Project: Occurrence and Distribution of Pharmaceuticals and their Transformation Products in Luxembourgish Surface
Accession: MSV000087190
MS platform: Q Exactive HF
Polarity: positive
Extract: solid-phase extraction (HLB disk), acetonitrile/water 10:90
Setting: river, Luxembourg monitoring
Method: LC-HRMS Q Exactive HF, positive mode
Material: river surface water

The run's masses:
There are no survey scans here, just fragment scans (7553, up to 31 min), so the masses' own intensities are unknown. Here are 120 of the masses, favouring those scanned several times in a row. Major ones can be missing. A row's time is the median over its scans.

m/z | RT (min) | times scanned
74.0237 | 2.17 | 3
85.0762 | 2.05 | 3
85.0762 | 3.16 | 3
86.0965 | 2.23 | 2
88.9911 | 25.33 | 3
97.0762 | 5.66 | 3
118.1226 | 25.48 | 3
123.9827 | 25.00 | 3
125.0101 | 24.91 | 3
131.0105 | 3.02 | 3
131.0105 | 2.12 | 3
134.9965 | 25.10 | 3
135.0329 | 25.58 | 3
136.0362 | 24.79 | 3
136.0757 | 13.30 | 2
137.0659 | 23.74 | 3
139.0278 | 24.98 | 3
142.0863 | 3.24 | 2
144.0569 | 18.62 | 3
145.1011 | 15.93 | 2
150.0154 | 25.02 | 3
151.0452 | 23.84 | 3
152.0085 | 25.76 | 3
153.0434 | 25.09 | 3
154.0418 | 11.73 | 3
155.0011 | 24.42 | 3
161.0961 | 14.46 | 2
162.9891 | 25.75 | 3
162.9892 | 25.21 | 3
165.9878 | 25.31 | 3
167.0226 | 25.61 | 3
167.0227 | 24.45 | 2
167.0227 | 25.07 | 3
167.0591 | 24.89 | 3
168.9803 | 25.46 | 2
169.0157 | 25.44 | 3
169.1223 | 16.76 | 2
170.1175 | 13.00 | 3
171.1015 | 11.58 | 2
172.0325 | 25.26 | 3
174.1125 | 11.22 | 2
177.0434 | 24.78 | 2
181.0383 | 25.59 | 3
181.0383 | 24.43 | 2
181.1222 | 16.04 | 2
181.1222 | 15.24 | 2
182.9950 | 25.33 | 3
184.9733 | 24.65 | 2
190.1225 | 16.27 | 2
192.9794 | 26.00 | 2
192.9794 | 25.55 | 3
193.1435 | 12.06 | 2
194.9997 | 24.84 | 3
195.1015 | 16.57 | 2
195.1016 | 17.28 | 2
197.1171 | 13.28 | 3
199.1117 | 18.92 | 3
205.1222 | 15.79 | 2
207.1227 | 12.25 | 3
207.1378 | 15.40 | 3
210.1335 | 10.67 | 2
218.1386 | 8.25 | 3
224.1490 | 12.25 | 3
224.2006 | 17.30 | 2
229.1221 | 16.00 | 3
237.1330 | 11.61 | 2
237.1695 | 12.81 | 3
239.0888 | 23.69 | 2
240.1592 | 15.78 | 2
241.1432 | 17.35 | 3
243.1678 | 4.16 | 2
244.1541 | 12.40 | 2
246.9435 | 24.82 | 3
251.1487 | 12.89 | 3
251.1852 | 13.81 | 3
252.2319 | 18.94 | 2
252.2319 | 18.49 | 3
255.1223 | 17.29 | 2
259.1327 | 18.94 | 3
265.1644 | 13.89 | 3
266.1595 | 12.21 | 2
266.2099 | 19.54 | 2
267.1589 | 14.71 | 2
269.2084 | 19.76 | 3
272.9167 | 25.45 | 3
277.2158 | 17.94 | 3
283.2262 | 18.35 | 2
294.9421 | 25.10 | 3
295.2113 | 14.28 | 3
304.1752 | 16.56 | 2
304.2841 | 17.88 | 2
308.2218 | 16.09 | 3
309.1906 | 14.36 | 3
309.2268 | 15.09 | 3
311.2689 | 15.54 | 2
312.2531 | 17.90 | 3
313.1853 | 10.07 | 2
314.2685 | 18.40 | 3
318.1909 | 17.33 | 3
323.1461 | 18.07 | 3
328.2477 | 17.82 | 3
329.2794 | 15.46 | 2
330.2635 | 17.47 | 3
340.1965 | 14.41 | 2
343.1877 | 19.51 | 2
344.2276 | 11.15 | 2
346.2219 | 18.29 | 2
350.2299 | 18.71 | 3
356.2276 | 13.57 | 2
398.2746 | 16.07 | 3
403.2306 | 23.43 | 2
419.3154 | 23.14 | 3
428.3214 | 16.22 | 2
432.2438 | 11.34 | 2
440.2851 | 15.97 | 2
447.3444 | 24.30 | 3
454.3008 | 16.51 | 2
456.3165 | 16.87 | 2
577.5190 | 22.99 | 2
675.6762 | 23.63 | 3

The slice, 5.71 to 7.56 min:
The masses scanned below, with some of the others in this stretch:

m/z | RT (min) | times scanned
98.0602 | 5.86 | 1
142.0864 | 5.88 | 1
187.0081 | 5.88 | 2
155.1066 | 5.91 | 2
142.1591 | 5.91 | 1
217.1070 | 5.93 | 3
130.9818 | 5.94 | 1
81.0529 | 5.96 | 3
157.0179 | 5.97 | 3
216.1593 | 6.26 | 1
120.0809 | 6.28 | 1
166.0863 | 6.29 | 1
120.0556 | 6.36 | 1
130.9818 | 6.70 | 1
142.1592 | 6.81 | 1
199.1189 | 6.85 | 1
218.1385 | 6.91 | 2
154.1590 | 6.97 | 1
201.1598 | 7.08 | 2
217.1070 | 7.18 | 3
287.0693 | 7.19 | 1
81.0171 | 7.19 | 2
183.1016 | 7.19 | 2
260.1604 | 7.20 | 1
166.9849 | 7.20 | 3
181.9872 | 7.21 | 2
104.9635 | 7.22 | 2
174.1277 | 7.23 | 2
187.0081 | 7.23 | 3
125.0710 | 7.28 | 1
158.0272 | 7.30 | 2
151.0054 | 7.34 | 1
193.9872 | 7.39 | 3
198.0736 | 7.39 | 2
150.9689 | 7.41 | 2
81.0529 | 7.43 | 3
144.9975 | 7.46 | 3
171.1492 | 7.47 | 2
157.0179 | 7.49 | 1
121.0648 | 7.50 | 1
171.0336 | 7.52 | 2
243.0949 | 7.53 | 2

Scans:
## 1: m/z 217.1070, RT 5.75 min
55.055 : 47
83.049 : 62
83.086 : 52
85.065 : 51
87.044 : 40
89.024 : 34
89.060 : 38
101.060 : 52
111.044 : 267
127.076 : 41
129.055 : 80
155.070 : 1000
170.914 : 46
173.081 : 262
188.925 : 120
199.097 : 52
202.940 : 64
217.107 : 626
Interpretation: Likely formula C10H16O5 ([M+H]+, ion C10H17O5+). Estimated probability 0.80.
Structure candidates, most likely first:
- Lactone G (AA-DEG), O=C1CCCCC(=O)OCCOCCO1 as [M+H]+ (0.21)
- bis(2-hydroxyethyl) hexanedioate, O=C(CCCCC(=O)OCCO)OCCO as [M+H-H2O]+ (0.06)
- none of these (0.73)
Peak formulas, by exact mass:
- 55.055 C4H7+
- 83.049 C5H7O+
- 83.086 C6H11+
- 85.065 C5H9O+
- 101.060 C5H9O2+
- 111.044 C6H7O2+
- 127.076 C7H11O2+ loss of C3H6O3
- 129.055 C6H9O3+ loss of C4H8O2
- 155.070 C8H11O3+ loss of C2H6O2
- 173.081 C8H13O4+ loss of C2H4O
- 199.097 C10H15O4+ loss of H2O
- 217.107 C10H17O5+ (precursor)

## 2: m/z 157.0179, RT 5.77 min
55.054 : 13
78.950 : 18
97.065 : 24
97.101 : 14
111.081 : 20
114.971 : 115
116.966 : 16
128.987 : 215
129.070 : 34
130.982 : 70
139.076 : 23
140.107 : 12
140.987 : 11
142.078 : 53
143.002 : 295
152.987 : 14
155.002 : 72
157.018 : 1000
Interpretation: Precursor loses C2H4 to 128.987, C3H6 to 114.971. No formula scored well. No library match.

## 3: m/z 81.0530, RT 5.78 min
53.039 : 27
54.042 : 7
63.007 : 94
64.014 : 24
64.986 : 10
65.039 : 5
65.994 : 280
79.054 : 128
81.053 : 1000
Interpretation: Tentative composition C5H6N+. The selected precursor is its M+1 isotope peak.

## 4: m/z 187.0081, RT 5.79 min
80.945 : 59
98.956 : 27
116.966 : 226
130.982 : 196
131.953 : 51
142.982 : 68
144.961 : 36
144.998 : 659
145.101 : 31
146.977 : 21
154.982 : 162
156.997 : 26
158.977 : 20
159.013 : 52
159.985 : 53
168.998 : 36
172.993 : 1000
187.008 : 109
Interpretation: Precursor loses CH4O to 154.982, C2H2O to 144.998. No formula scored well. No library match.

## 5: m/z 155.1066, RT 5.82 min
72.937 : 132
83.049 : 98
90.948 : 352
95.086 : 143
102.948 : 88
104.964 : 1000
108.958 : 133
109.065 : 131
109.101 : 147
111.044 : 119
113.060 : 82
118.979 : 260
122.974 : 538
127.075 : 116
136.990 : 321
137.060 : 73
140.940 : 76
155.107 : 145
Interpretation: Likely formula C9H14O2 ([M+H]+, ion C9H15O2+).

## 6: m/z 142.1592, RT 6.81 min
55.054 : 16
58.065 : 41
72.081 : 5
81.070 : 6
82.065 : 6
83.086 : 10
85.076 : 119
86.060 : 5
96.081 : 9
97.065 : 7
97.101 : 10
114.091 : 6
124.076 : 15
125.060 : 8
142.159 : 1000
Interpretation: Composition C9H20N+; not identified further.

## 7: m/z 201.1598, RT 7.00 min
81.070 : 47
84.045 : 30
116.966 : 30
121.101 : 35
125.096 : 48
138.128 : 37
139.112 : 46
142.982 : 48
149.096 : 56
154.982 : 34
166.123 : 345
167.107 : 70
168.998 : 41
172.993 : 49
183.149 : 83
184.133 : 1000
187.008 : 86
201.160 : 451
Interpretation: Composition C10H21N2O2+; not identified further. Estimated probability 0.99.
Peak formulas, by exact mass:
- 81.070 C6H9+
- 125.096 C8H13O+ loss of C2H8N2O
- 139.112 C9H15O+ loss of CH6N2O
- 166.123 C10H16NO+ loss of H2O + NH3
- 183.149 C10H19N2O+ loss of H2O
- 184.133 C10H18NO2+ loss of NH3
- 201.160 C10H21N2O2+ (precursor)

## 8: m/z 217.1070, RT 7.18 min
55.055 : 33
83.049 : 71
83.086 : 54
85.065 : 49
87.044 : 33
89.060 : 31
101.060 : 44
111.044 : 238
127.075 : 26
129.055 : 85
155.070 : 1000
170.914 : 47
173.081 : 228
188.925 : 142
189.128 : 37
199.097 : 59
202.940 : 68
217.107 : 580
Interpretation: Likely formula C10H16O5 ([M+H]+, ion C10H17O5+). Estimated probability 0.80.
Structure candidates, most likely first:
- Lactone G (AA-DEG), O=C1CCCCC(=O)OCCOCCO1 as [M+H]+ (0.21)
- bis(2-hydroxyethyl) hexanedioate, O=C(CCCCC(=O)OCCO)OCCO as [M+H-H2O]+ (0.06)
- none of these (0.73)
Peak formulas, by exact mass:
- 83.049 C5H7O+
- 83.086 C6H11+
- 85.065 C5H9O+
- 101.060 C5H9O2+
- 111.044 C6H7O2+
- 129.055 C6H9O3+ loss of C4H8O2
- 155.070 C8H11O3+ loss of C2H6O2
- 173.081 C8H13O4+ loss of C2H4O
- 199.097 C10H15O4+ loss of H2O
- 217.107 C10H17O5+ (precursor)

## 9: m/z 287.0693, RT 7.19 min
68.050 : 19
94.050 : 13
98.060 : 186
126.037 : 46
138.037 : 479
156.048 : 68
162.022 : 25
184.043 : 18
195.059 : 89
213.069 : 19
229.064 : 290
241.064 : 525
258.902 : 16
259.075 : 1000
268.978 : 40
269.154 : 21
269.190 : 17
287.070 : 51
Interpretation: Likely formula C11H14N2O5S ([M+H]+, ion C11H15N2O5S+). Estimated probability 0.75.
Peak formulas, by exact mass:
- 98.060 C5H8NO+
- 126.037 C6H8NS+
- 138.037 C7H8NS+
- 156.048 C7H10NOS+
- 195.059 C9H11N2OS+ loss of C2H4O4
- 229.064 C9H13N2O3S+ loss of C2H2O2
- 241.064 C10H13N2O3S+ loss of CH2O2
- 259.075 C10H15N2O4S+ loss of CO
- 287.070 C11H15N2O5S+ (precursor)

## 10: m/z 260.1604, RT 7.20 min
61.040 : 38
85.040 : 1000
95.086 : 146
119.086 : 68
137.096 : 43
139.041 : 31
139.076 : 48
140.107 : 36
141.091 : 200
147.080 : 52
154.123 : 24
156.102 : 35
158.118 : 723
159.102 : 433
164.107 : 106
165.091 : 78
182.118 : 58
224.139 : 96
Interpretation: Ranked ion formulas (unconfirmed): C11H22N3O4+, score 0.56. Top candidate: [M+H]+ of C11H21N3O4. Assuming C11H22N3O4+: fragments: 224.139 C11H18N3O2+, 182.118 C10H16NO2+, 165.091 C10H13O2+, 164.107 C10H14NO+, 159.102 C8H15O3+, 158.118 C8H16NO2+, 147.080 C10H11O+, 141.091 C8H13O2+, 139.076 C8H11O2+, 137.096 C9H13O+, 119.086 C9H11+, 95.086 C7H11+, 85.040 C3H5N2O+. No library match.

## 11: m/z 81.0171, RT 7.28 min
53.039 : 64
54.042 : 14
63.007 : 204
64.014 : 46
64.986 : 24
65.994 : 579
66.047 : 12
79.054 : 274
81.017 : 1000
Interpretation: Precursor loses H2O to 63.007. No formula scored well. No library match.

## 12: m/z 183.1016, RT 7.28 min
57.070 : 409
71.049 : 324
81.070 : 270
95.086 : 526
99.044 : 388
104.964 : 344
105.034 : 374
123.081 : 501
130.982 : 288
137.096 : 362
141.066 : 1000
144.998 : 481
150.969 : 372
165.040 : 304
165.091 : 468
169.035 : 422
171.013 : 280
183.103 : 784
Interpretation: Composition C10H15O3+; not identified further. Estimated probability 0.99.
Peak formulas, by exact mass:
- 57.070 C4H9+
- 71.049 C4H7O+
- 81.070 C6H9+
- 95.086 C7H11+ loss of C3H4O3
- 99.044 C5H7O2+ loss of C5H8O
- 105.034 C7H5O+
- 123.081 C8H11O+ loss of C2H4O2
- 137.096 C9H13O+ loss of CH2O2
- 165.091 C10H13O2+ loss of H2O
- 183.103 C10H15O3+ (precursor)

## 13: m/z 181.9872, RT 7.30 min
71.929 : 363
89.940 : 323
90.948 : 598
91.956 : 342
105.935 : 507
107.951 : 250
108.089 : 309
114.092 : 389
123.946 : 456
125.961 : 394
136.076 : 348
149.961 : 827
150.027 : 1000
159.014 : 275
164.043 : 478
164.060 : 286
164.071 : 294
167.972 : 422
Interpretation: Reads as iron adduct ion (FeC3H10O5+). Estimated probability 0.97.

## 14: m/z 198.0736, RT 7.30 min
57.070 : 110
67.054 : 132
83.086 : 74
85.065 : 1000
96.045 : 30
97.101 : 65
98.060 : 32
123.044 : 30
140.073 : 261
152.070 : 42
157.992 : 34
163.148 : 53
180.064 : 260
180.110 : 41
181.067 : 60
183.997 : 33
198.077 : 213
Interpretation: Tentative composition C9H12NO4+. Estimated probability 0.88.
Peak formulas, by exact mass:
- 57.070 C4H9+
- 67.054 C5H7+
- 83.086 C6H11+
- 85.065 C5H9O+
- 152.070 C8H10NO2+ loss of CH2O2
- 198.077 C9H12NO4+ (precursor)

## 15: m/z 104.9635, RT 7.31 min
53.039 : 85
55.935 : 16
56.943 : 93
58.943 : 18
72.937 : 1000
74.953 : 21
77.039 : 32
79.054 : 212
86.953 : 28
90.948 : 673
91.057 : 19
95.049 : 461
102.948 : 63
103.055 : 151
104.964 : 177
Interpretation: Reads as iron adduct ion (FeCH5O2+). Estimated probability 0.97.

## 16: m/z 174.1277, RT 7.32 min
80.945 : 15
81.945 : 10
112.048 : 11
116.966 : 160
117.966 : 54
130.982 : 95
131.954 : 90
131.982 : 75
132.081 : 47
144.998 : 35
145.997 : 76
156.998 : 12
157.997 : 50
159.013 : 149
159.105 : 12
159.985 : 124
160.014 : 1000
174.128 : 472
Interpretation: Tentative composition C12H16N+. This spectrum alone may not be enough to confirm it. Much of the strong signal is not assigned to this ion.

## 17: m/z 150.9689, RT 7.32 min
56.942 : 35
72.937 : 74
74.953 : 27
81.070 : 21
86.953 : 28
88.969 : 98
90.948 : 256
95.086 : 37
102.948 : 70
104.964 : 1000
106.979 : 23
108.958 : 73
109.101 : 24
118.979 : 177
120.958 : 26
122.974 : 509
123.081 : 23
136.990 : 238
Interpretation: Reads as inorganic or metal-containing ion. Estimated probability 0.80.

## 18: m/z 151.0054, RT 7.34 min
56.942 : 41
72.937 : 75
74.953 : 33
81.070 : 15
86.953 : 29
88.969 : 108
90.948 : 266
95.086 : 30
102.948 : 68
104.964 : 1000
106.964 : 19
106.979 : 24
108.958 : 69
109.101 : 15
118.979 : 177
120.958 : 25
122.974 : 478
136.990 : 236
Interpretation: Reads as inorganic or metal-containing ion. Estimated probability 0.80.

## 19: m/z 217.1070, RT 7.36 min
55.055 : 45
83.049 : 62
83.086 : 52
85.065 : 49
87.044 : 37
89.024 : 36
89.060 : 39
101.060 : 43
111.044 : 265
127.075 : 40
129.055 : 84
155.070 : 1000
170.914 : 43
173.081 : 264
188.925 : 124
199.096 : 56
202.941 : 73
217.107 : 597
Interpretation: Likely formula C10H16O5 ([M+H]+, ion C10H17O5+). Estimated probability 0.81.
Structure candidates, most likely first:
- Lactone G (AA-DEG), O=C1CCCCC(=O)OCCOCCO1 as [M+H]+ (0.21)
- bis(2-hydroxyethyl) hexanedioate, O=C(CCCCC(=O)OCCO)OCCO as [M+H-H2O]+ (0.06)
- none of these (0.73)
Peak formulas, by exact mass:
- 55.055 C4H7+
- 83.049 C5H7O+
- 83.086 C6H11+
- 85.065 C5H9O+
- 101.060 C5H9O2+
- 111.044 C6H7O2+
- 129.055 C6H9O3+ loss of C4H8O2
- 155.070 C8H11O3+ loss of C2H6O2
- 173.081 C8H13O4+ loss of C2H4O
- 199.096 C10H15O4+ loss of H2O
- 217.107 C10H17O5+ (precursor)

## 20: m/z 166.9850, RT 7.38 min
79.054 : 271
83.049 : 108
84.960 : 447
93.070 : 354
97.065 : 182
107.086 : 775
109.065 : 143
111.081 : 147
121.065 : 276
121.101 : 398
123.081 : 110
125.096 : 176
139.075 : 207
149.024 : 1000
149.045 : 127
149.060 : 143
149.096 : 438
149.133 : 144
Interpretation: No formula scored well. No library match.

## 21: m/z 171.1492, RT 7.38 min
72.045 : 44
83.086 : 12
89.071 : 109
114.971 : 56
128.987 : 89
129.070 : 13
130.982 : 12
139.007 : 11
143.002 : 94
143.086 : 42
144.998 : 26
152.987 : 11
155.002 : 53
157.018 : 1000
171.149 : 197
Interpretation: Tentative composition C9H19N2O+. Much of the strong signal is not assigned to this ion.

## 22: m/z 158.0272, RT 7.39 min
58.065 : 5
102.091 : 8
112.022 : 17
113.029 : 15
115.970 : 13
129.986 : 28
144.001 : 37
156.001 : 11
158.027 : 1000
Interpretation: Tentative composition C6H8NO2S+. This scan alone may not settle the call.

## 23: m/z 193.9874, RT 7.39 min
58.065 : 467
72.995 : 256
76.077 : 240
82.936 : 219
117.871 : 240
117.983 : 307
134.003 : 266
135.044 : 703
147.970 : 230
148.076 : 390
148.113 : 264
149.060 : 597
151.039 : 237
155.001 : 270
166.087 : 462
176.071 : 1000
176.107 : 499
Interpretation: No formula scored well. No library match.

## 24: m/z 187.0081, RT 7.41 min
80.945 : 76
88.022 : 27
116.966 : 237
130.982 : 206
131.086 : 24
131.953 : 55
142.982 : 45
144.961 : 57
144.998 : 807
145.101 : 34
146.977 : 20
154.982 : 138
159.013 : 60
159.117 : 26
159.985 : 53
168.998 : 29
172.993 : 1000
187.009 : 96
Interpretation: Precursor loses CH4O to 154.982, C2H2O to 144.998. No formula scored well. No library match.

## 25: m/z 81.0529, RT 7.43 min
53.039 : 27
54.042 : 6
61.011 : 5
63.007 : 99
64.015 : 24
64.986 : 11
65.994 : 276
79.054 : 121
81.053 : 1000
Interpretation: Tentative composition C5H6N+. The selected precursor is its M+1 isotope peak.

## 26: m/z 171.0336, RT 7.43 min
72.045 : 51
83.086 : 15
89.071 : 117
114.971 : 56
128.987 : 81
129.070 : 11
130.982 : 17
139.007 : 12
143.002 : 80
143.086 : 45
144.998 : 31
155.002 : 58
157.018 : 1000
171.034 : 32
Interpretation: Reads as calcium adduct ion (CaC7H10NNa+). Estimated probability 0.72.

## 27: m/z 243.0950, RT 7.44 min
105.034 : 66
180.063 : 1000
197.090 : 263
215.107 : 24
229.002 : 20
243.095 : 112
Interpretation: Tentatively N(6)-trifluoroacetyl-lysine, NC(CCCCNC(=O)C(F)(F)F)C(=O)O (C8H13F3N2O3, [M+H]+). Estimated probability 0.64. Likely class: Carboxylic acids and derivatives.
Structure candidates for C8H13F3N2O3 [M+H]+, most likely first:
- N(6)-trifluoroacetyl-lysine, NC(CCCCNC(=O)C(F)(F)F)C(=O)O (0.64)
- none of these (0.36)
Peak formulas, by exact mass:
- 105.034 C7H5O+
- 180.063 C7H9F3NO+ loss of CH5NO2
- 197.090 C7H12F3N2O+ loss of CH2O2
- 243.095 C8H14F3N2O3+ (precursor)

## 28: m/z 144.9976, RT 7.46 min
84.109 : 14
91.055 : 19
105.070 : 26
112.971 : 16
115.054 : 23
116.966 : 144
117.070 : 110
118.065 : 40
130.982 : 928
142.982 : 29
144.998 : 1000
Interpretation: Reads as inorganic or metal-containing ion. Estimated probability 0.80.

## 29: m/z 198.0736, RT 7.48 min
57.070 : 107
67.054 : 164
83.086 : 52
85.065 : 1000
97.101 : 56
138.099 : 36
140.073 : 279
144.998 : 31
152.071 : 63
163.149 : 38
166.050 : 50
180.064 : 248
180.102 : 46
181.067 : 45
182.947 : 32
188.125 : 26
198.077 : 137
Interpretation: Tentative composition C9H12NO4+. Estimated probability 0.88.
Peak formulas, by exact mass:
- 57.070 C4H9+
- 67.054 C5H7+
- 83.086 C6H11+
- 85.065 C5H9O+
- 152.071 C8H10NO2+ loss of CH2O2
- 166.050 C8H8NO3+ loss of CH4O
- 198.077 C9H12NO4+ (precursor)

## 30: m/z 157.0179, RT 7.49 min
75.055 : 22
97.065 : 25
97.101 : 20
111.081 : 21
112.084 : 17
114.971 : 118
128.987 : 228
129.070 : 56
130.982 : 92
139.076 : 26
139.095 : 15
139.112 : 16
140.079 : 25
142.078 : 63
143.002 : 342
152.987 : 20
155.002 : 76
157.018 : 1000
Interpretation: Precursor loses C2H4 to 128.987, C3H6 to 114.971. No formula scored well. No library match.

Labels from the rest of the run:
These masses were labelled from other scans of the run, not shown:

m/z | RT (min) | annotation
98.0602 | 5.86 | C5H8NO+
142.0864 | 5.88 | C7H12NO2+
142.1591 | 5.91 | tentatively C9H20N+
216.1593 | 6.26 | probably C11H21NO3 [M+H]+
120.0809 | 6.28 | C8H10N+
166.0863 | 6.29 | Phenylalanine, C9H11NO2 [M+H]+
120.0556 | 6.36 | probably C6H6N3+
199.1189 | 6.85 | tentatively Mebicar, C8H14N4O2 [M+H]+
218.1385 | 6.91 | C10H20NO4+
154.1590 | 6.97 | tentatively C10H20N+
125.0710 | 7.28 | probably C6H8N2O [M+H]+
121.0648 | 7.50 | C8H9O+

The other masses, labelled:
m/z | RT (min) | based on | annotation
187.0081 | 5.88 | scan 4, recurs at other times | no label (perhaps background, or a peak's tail)
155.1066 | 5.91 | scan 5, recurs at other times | probably C9H14O2 [M+H]+ (perhaps background, or a peak's tail)
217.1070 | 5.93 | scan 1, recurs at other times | probably C10H16O5 [M+H]+ (perhaps background, or a peak's tail)
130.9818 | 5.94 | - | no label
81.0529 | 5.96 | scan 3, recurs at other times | perhaps an isotope peak of C5H6N+ (perhaps background, or a peak's tail)
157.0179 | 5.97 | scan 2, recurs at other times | no label (perhaps background, or a peak's tail)
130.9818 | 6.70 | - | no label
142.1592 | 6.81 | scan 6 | probably C9H20N+
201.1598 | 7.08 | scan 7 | C10H21N2O2+
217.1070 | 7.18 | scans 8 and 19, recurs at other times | probably C10H16O5 [M+H]+ (perhaps background, or a peak's tail)
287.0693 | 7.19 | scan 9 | probably C11H14N2O5S [M+H]+
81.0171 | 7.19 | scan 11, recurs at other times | no label (perhaps background, or a peak's tail)
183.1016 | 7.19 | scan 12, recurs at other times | C10H15O3+ (perhaps background, or a peak's tail)
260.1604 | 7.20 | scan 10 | no label
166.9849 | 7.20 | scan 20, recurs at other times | no label (perhaps background, or a peak's tail)
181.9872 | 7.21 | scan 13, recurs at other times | probably an iron adduct ion (perhaps background, or a peak's tail)
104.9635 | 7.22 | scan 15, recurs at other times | probably an iron adduct ion (perhaps background, or a peak's tail)
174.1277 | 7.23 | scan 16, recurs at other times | tentatively C12H16N+ (the spectrum may be mixed) (perhaps background, or a peak's tail)
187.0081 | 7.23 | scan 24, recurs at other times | no label (perhaps background, or a peak's tail)
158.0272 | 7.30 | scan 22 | tentatively C6H8NO2S+
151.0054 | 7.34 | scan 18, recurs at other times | probably an inorganic or metal-containing ion (perhaps background, or a peak's tail)
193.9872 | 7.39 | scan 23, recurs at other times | no label (perhaps background, or a peak's tail)
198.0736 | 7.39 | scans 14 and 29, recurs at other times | tentatively C9H12NO4+ (perhaps background, or a peak's tail)
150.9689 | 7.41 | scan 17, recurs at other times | probably an inorganic or metal-containing ion (perhaps background, or a peak's tail)
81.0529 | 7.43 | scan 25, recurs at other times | perhaps an isotope peak of C5H6N+ (perhaps background, or a peak's tail)
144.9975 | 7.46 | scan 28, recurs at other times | probably an inorganic or metal-containing ion (perhaps background, or a peak's tail)
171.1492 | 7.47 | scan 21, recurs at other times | tentatively C9H19N2O+ (the spectrum may be mixed) (perhaps background, or a peak's tail)
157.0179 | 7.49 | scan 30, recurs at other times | no label (perhaps background, or a peak's tail)
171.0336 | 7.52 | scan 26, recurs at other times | probably a calcium adduct ion (perhaps background, or a peak's tail)
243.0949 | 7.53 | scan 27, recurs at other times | tentatively N(6)-trifluoroacetyl-lysine, C8H13F3N2O3 [M+H]+ (perhaps background, or a peak's tail)